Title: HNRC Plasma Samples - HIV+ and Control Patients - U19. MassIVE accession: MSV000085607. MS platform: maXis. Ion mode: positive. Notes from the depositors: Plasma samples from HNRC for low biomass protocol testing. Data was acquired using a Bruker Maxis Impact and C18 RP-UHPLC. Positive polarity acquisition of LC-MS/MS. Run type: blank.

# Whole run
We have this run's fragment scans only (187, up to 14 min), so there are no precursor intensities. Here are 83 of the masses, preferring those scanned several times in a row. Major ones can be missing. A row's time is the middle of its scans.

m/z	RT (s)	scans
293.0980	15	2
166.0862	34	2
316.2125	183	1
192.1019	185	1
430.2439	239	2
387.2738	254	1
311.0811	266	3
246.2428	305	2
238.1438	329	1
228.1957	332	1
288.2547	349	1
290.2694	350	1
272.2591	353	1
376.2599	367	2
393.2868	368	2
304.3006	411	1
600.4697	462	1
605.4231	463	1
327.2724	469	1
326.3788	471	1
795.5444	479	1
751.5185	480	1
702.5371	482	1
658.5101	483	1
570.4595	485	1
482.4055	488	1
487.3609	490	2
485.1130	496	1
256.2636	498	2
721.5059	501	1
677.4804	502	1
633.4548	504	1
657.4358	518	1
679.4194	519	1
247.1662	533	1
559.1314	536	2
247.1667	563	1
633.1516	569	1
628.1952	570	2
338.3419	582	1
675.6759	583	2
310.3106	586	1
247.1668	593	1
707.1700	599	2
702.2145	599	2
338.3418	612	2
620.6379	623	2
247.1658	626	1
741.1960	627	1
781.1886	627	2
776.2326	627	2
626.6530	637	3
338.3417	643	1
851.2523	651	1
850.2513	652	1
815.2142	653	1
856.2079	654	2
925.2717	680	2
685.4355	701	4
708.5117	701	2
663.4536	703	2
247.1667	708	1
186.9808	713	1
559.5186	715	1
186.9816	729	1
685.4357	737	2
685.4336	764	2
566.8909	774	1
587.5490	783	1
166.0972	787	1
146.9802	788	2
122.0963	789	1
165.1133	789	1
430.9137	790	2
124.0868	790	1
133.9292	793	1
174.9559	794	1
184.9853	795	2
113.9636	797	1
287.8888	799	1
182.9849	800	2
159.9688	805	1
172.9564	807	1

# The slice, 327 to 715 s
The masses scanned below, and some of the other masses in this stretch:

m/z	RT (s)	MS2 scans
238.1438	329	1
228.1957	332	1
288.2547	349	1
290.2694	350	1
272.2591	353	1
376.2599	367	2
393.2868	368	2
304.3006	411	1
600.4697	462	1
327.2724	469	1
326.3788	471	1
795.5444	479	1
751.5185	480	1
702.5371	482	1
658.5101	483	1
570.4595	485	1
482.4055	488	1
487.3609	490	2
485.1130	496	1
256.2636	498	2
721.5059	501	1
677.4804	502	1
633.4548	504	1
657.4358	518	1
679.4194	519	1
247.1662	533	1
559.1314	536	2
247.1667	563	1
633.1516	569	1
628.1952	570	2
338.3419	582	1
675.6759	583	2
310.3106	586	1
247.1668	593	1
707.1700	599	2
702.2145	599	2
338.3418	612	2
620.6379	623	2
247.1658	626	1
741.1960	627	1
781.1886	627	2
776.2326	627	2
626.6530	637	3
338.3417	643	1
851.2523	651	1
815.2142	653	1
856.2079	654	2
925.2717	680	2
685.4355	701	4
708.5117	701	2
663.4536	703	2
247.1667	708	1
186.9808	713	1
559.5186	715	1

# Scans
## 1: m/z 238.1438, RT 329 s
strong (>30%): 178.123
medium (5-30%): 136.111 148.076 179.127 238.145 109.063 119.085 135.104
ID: Ion C13H20NO3+, likely [M+H]+ of C13H19NO3; structure open. (p = 0.85).
Assigned peaks: m/z 119.085 C9H11+ (C4H9NO3 lost) | m/z 136.111 C9H14N+ (C4H6O3 lost) | m/z 148.076 C9H10NO+ (C4H10O2 lost) | m/z 178.123 C11H16NO+ (C2H4O2 lost) | m/z 238.145 C13H20NO3+ precursor

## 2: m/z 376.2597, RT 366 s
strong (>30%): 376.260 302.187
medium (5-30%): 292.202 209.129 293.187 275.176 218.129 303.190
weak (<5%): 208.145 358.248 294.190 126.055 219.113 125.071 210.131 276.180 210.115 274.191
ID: [M+H]+ of C21H33N3O3, probably CC(C)(C)C(=O)Nc1cc(NC(=O)C(C)(C)C)cc(NC(=O)C(C)(C)C)c1. (p = 0.71). Class: Benzene and substituted derivatives.
Assigned peaks: m/z 125.071 C6H9N2O+ | m/z 126.055 C6H8NO2+ | m/z 208.145 C11H18N3O+ (C10H16O2 lost) | m/z 209.129 C11H17N2O2+ (C10H17NO lost) | m/z 218.129 C12H16N3O+ (C9H18O2 lost) | m/z 219.113 C12H15N2O2+ (C9H19NO lost) | m/z 274.191 C16H24N3O+ (C5H10O2 lost) | m/z 275.176 C16H23N2O2+ from *c1cc(NC(=O)C(C)(C)C)cc(NC(=O)C(C)(C)C)c1 | m/z 292.202 C16H26N3O2+ from *Nc1cc(NC(=O)C(C)(C)C)cc(NC(=O)C(C)(C)C)c1 | m/z 293.187 C16H25N2O3+ (C5H9N lost) | m/z 302.187 C17H24N3O2+ (C4H10O lost) | m/z 358.248 C21H32N3O2+ (H2O lost) | m/z 376.260 C21H34N3O3+ precursor
Possible structures for C21H33N3O3 [M+H]+ (probability): 71% CC(C)(C)C(=O)Nc1cc(NC(=O)C(C)(C)C)cc(NC(=O)C(C)(C)C)c1 | 29% none of these

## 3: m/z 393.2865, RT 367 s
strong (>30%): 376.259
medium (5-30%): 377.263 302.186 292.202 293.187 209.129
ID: Elutes with scan 2, and the two masses fit one molecule, C21H33N3O3, as [M+H]+ there and [M+NH4]+ here. Tentatively CC(C)(C)C(=O)Nc1cc(NC(=O)C(C)(C)C)cc(NC(=O)C(C)(C)C)c1 (C21H33N3O3, [M+NH4]+). (p = 0.67). Class: Benzene and substituted derivatives.
Assigned peaks: m/z 209.129 C11H17N2O2+ (C10H20N2O lost) | m/z 292.202 C16H26N3O2+ (C5H11NO lost) | m/z 293.187 C16H25N2O3+ (C5H12N2 lost) | m/z 302.186 C19H26O3+• | m/z 376.259 C21H34N3O3+ (NH3 lost)
Possible structures for C21H33N3O3 [M+NH4]+ (probability): 67% CC(C)(C)C(=O)Nc1cc(NC(=O)C(C)(C)C)cc(NC(=O)C(C)(C)C)c1 | 5% N-[3,5-bis(2-methylbutanoylamino)phenyl]-2-methylbutanamide, CCC(C)C(=O)Nc1cc(NC(=O)C(C)CC)cc(NC(=O)C(C)CC)c1 | 28% none of these

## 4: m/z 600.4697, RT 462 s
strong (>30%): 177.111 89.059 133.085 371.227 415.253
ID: Polidocanol, CCCCCCCCCCCCOCCOCCOCCOCCOCCOCCOCCOCCOCCO or a close isomer (C30H62O10, [M+NH4]+). (p = 0.93).
Assigned peaks: m/z 89.059 C4H9O2+ | m/z 133.085 C6H13O3+ | m/z 371.227 C16H35O9+ | m/z 415.253 C18H39O10+ (C12H27N lost)

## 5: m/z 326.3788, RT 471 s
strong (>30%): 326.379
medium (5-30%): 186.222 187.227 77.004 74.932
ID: Tentatively Didecyl-dimethylammonium, CCCCCCCCCC[N+](C)(C)CCCCCCCCCC or a related isomer (C22H48N, [M]+).

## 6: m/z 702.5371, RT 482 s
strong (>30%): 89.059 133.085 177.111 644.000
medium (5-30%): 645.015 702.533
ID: Ion formula probably C35H76NO12+.

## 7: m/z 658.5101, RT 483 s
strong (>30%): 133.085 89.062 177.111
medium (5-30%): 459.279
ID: Ion C33H72NO11+, likely [M+NH4]+ of C33H68O11; structure open. A better scan would help confirm this. (p = 0.85).
Assigned peaks: m/z 133.085 C6H13O3+ | m/z 177.111 C8H17O4+ | m/z 459.279 C20H43O11+ (C13H29N lost)
Possible structures for C33H68O11 [M+NH4]+ (probability): 11% CCCCCCCCCCCC(C)OCCOCCOCCOCCOCCOCCOCCOCCOCCOCCO | 9% C13-Alcohol-10-ethoxylate, CCCCCCCCCCCCCOCCOCCOCCOCCOCCOCCOCCOCCOCCOCCO | 80% none of these

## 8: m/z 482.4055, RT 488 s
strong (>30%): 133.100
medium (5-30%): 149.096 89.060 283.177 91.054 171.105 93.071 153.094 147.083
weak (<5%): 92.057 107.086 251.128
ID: Ion formula probably C25H56NO7+. (p = 0.65).
Assigned peaks: m/z 91.054 C7H7+ | m/z 107.086 C8H11+ | m/z 133.100 C10H13+ | m/z 149.096 C10H13O+
Possible structures for C25H52O7 [M+NH4]+ (probability): 25% CCCCCCCCCCCCCOCCOCCOCCOCCOCCOCCO | 5% CCCCCCCCCCCC(C)OCCOCCOCCOCCOCCOCCO (in silico) | 70% none of these

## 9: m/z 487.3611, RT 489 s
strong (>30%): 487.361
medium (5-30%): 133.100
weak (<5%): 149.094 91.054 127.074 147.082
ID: The ion is C25H52NaO7+. This ion alone may not settle the call.

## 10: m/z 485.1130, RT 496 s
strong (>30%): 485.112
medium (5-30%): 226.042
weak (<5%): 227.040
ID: Ion formula probably C23H21F3N2NaO3S+. This ion alone may not settle the call. (p = 0.90)

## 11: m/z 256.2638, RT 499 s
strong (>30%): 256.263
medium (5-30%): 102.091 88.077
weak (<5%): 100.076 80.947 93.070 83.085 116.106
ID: [M+H]+ of C16H33NO; probably Palmitamide, CCCCCCCCCCCCCCCC(N)=O or a near isomer. (p = 0.75). Class: Fatty Acyls.
Assigned peaks: m/z 83.085 C6H11+ (C10H23NO lost) | m/z 93.070 C7H9+ | m/z 100.076 C5H10NO+ (C11H24 lost) | m/z 102.091 C5H12NO+ (C11H22 lost) | m/z 256.263 C16H34NO+ precursor

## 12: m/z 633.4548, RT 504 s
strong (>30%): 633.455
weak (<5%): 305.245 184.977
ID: Ion formula probably C32H66NaO10+. This ion alone may not settle the call. (p = 0.79)

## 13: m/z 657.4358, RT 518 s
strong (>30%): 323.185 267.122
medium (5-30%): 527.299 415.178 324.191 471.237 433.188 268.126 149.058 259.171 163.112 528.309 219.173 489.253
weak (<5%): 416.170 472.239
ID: Tentatively CC(C)(C)c1cc(CCC(=O)OCC(CO)(CO)COC(=O)CCc2cc(C(C)(C)C)c(O)c(C(C)(C)C)c2)cc(C(C)(C)C)c1O (C39H60O8, [M+H]+). (p = 0.64). Class: Benzene and substituted derivatives.
Assigned peaks: m/z 163.112 C11H15O+ | m/z 267.122 C14H19O5+ | m/z 323.185 C18H27O5+ | m/z 415.178 C23H27O7+ | m/z 433.188 C23H29O8+ | m/z 471.237 C27H35O7+ (C12H26O lost) | m/z 527.299 C31H43O7+ (C8H18O lost)
Possible structures for C39H60O8 [M+H]+ (probability): 64% CC(C)(C)c1cc(CCC(=O)OCC(CO)(CO)COC(=O)CCc2cc(C(C)(C)C)c(O)c(C(C)(C)C)c2)cc(C(C)(C)C)c1O | 7% CC(C)(C)c1cc(CCC(=O)OCC(C)(COC(=O)CCc2cc(C(C)(C)C)c(O)c(C(C)(C)C)c2)C(O)O)cc(C(C)(C)C)c1O | 29% none of these

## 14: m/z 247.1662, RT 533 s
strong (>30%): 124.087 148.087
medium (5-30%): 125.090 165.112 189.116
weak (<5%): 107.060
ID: Ion formula probably C12H19N6+. (p = 0.74).
Assigned peaks: m/z 107.060 C6H7N2+ (C6H12N4 lost) | m/z 124.087 C6H10N3+ (C6H9N3 lost) | m/z 148.087 C8H10N3+ (C4H9N3 lost) | m/z 165.112 C8H13N4+ (C4H6N2 lost)

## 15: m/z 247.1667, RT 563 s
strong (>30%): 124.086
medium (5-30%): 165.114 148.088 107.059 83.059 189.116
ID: Ion formula probably C12H19N6+. (p = 0.74).
Assigned peaks: m/z 124.086 C6H10N3+ (C6H9N3 lost) | m/z 148.088 C8H10N3+ (C4H9N3 lost) | m/z 165.114 C8H13N4+ (C4H6N2 lost)

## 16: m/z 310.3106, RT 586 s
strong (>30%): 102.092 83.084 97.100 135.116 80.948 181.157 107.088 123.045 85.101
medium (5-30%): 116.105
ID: Ion formula probably C20H40NO+. (p = 0.85).
Assigned peaks: m/z 85.101 C6H13+ | m/z 97.100 C7H13+ | m/z 102.092 C5H12NO+ | m/z 135.116 C10H15+

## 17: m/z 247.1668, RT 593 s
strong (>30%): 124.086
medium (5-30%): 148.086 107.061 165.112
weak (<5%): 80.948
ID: Ion formula probably C12H19N6+. (p = 0.74).
Assigned peaks: m/z 107.061 C6H7N2+ (C6H12N4 lost) | m/z 124.086 C6H10N3+ (C6H9N3 lost) | m/z 148.086 C8H10N3+ (C4H9N3 lost)

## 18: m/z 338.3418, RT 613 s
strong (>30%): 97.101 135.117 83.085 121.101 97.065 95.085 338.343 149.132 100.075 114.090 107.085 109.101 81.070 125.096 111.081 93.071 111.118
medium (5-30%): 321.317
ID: Ion C22H44NO+, likely [M+H]+ of C22H43NO; structure open. (p = 0.96). Class: Fatty Acyls.
Assigned peaks: m/z 81.070 C6H9+ | m/z 83.085 C6H11+ | m/z 95.085 C7H11+ | m/z 97.065 C6H9O+ | m/z 97.101 C7H13+ | m/z 100.075 C5H10NO+ | m/z 107.085 C8H11+ | m/z 109.101 C8H13+ | m/z 111.081 C7H11O+ | m/z 111.118 C8H15+ | m/z 121.101 C9H13+ | m/z 125.096 C8H13O+ | m/z 135.117 C10H15+ | m/z 149.132 C11H17+ | m/z 321.317 C22H41O+ (NH3 lost) | m/z 338.343 C22H44NO+ precursor

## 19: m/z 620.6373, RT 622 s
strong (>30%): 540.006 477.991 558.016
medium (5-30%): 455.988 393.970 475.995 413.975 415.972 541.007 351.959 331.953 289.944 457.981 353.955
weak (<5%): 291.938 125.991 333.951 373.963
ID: Reads as inorganic or metal-containing ion. (p = 0.80)

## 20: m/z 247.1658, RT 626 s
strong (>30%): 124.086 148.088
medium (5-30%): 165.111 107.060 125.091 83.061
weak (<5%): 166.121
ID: Ion formula probably C12H19N6+. A better scan would help confirm this.

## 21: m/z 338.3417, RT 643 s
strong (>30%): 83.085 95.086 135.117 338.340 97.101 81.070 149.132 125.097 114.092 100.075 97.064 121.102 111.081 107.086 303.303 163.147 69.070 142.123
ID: Ion C22H44NO+, likely [M+H]+ of C22H43NO; structure open. (p = 0.96). Class: Fatty Acyls.
Assigned peaks: m/z 69.070 C5H9+ | m/z 81.070 C6H9+ | m/z 83.085 C6H11+ | m/z 95.086 C7H11+ | m/z 97.064 C6H9O+ | m/z 97.101 C7H13+ | m/z 100.075 C5H10NO+ | m/z 107.086 C8H11+ | m/z 111.081 C7H11O+ | m/z 114.092 C6H12NO+ | m/z 121.102 C9H13+ | m/z 125.097 C8H13O+ | m/z 135.117 C10H15+ | m/z 142.123 C8H16NO+ (C14H28 lost) | m/z 149.132 C11H17+ | m/z 303.303 C22H39+ (H2O + NH3 lost) | m/z 338.340 C22H44NO+ precursor

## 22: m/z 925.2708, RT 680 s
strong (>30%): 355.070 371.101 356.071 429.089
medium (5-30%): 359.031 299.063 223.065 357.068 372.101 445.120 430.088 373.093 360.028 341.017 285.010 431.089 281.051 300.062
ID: Reads as siloxane background ion. (p = 0.95)

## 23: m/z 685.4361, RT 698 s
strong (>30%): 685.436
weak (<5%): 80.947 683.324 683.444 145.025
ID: The ion is C42H63NaO4P+. This ion alone may not settle the call.

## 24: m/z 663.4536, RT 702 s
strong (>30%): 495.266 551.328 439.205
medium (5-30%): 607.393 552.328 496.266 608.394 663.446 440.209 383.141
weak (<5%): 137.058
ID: [M+H]+ of Tris(2,4-di-tert-butylphenyl)phosphate (C42H63O4P); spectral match. CC(C)(C)c1ccc(OP(=O)(Oc2ccc(C(C)(C)C)cc2C(C)(C)C)Oc2ccc(C(C)(C)C)cc2C(C)(C)C)c(C(C)(C)C)c1. (Organic acids and derivatives / Organic phosphoric acids and derivatives).
Assigned peaks: m/z 383.141 C22H24O4P+ | m/z 439.205 C26H32O4P+ | m/z 495.266 C30H40O4P+ (C12H24 lost) | m/z 551.328 C34H48O4P+ (C8H16 lost) | m/z 607.393 C38H56O4P+ (C4H8 lost) | m/z 663.446 C42H64O4P+ precursor

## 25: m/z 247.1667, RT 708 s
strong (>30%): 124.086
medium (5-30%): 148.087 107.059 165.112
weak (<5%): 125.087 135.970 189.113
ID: Ion formula probably C12H19N6+. The call may need more than this one scan. (p = 0.80).
Assigned peaks: m/z 124.086 C6H10N3+ (C6H9N3 lost) | m/z 148.087 C8H10N3+ (C4H9N3 lost) | m/z 189.113 C10H13N4+ (C2H6N2 lost)

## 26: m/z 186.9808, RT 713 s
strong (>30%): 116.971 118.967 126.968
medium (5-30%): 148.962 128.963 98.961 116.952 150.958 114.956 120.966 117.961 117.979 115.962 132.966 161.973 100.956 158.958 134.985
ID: Reads as inorganic or metal-containing ion. (p = 0.80)

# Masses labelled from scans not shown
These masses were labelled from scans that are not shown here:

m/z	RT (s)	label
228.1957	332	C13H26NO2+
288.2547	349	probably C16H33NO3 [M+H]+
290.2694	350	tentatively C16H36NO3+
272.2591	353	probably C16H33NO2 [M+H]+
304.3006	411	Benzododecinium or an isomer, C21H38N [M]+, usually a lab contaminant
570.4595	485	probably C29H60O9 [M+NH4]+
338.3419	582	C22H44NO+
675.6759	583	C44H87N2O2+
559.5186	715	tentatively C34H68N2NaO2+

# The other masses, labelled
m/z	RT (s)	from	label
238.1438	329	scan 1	probably C13H19NO3 [M+H]+
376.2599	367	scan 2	likely CC(C)(C)C(=O)Nc1cc(NC(=O)C(C)(C)C)cc(NC(=O)C(C)(C)C)c1, C21H33N3O3 [M+H]+, usually a lab contaminant
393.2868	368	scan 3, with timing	probably [M+NH4]+ of the molecule that gives 376.2599 (C21H33N3O3), usually a lab contaminant
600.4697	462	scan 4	Polidocanol or an isomer, C30H62O10 [M+NH4]+, usually a lab contaminant
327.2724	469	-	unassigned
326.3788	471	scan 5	tentatively Didecyl-dimethylammonium or an isomer, C22H48N [M]+, usually a lab contaminant
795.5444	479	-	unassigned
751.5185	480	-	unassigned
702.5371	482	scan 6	tentatively C35H76NO12+
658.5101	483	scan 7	probably C33H68O11 [M+NH4]+
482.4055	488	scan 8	tentatively C25H56NO7+
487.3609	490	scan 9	probably C25H52NaO7+
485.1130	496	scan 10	tentatively C23H21F3N2NaO3S+
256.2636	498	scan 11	likely Palmitamide or an isomer, C16H33NO [M+H]+, usually a lab contaminant
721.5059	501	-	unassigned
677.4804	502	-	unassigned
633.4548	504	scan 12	tentatively C32H66NaO10+
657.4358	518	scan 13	tentatively CC(C)(C)c1cc(CCC(=O)OCC(CO)(CO)COC(=O)CCc2cc(C(C)(C)C)c(O)c(C(C)(C)C)c2)cc(C(C)(C)C)c1O, C39H60O8 [M+H]+, usually a lab contaminant
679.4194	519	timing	probably [M+Na]+ of the molecule that gives 657.4358 (C39H60O8), usually a lab contaminant
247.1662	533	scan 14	tentatively C12H19N6+
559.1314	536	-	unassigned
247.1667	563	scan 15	tentatively C12H19N6+
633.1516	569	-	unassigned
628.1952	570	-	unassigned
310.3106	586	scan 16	tentatively C20H40NO+
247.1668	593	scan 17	tentatively C12H19N6+
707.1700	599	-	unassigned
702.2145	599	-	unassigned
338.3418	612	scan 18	probably C22H43NO [M+H]+
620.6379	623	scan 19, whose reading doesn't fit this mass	unassigned
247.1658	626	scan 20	tentatively C12H19N6+
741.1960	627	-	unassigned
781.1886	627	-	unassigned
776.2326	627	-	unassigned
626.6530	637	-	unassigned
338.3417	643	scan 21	probably C22H43NO [M+H]+
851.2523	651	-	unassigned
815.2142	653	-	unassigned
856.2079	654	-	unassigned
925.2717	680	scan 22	probably a siloxane background ion
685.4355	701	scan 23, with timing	probably [M+Na]+ of the molecule that gives 663.4536 (putatively Tris(2,4-di-tert-butylphenyl)phosphate), usually a lab contaminant
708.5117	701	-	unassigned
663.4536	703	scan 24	putatively Tris(2,4-di-tert-butylphenyl)phosphate, C42H63O4P [M+H]+, usually a lab contaminant
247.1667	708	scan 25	tentatively C12H19N6+
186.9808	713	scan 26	probably an inorganic or metal-containing ion

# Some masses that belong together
- At 367 s, 2 masses probably come from one molecule, likely CC(C)(C)C(=O)Nc1cc(NC(=O)C(C)(C)C)cc(NC(=O)C(C)(C)C)c1 (C21H33N3O3), usually a lab contaminant: 376.2599 [M+H]+ and 393.2868 [M+NH4]+.
- At 518 s, 2 masses probably come from one molecule, tentatively CC(C)(C)c1cc(CCC(=O)OCC(CO)(CO)COC(=O)CCc2cc(C(C)(C)C)c(O)c(C(C)(C)C)c2)cc(C(C)(C)C)c1O (C39H60O8), usually a lab contaminant: 657.4358 [M+H]+ and 679.4194 [M+Na]+.
- At 703 s, 2 masses probably come from one molecule, putatively Tris(2,4-di-tert-butylphenyl)phosphate (C42H63O4P), usually a lab contaminant: 663.4536 [M+H]+ and 685.4355 [M+Na]+.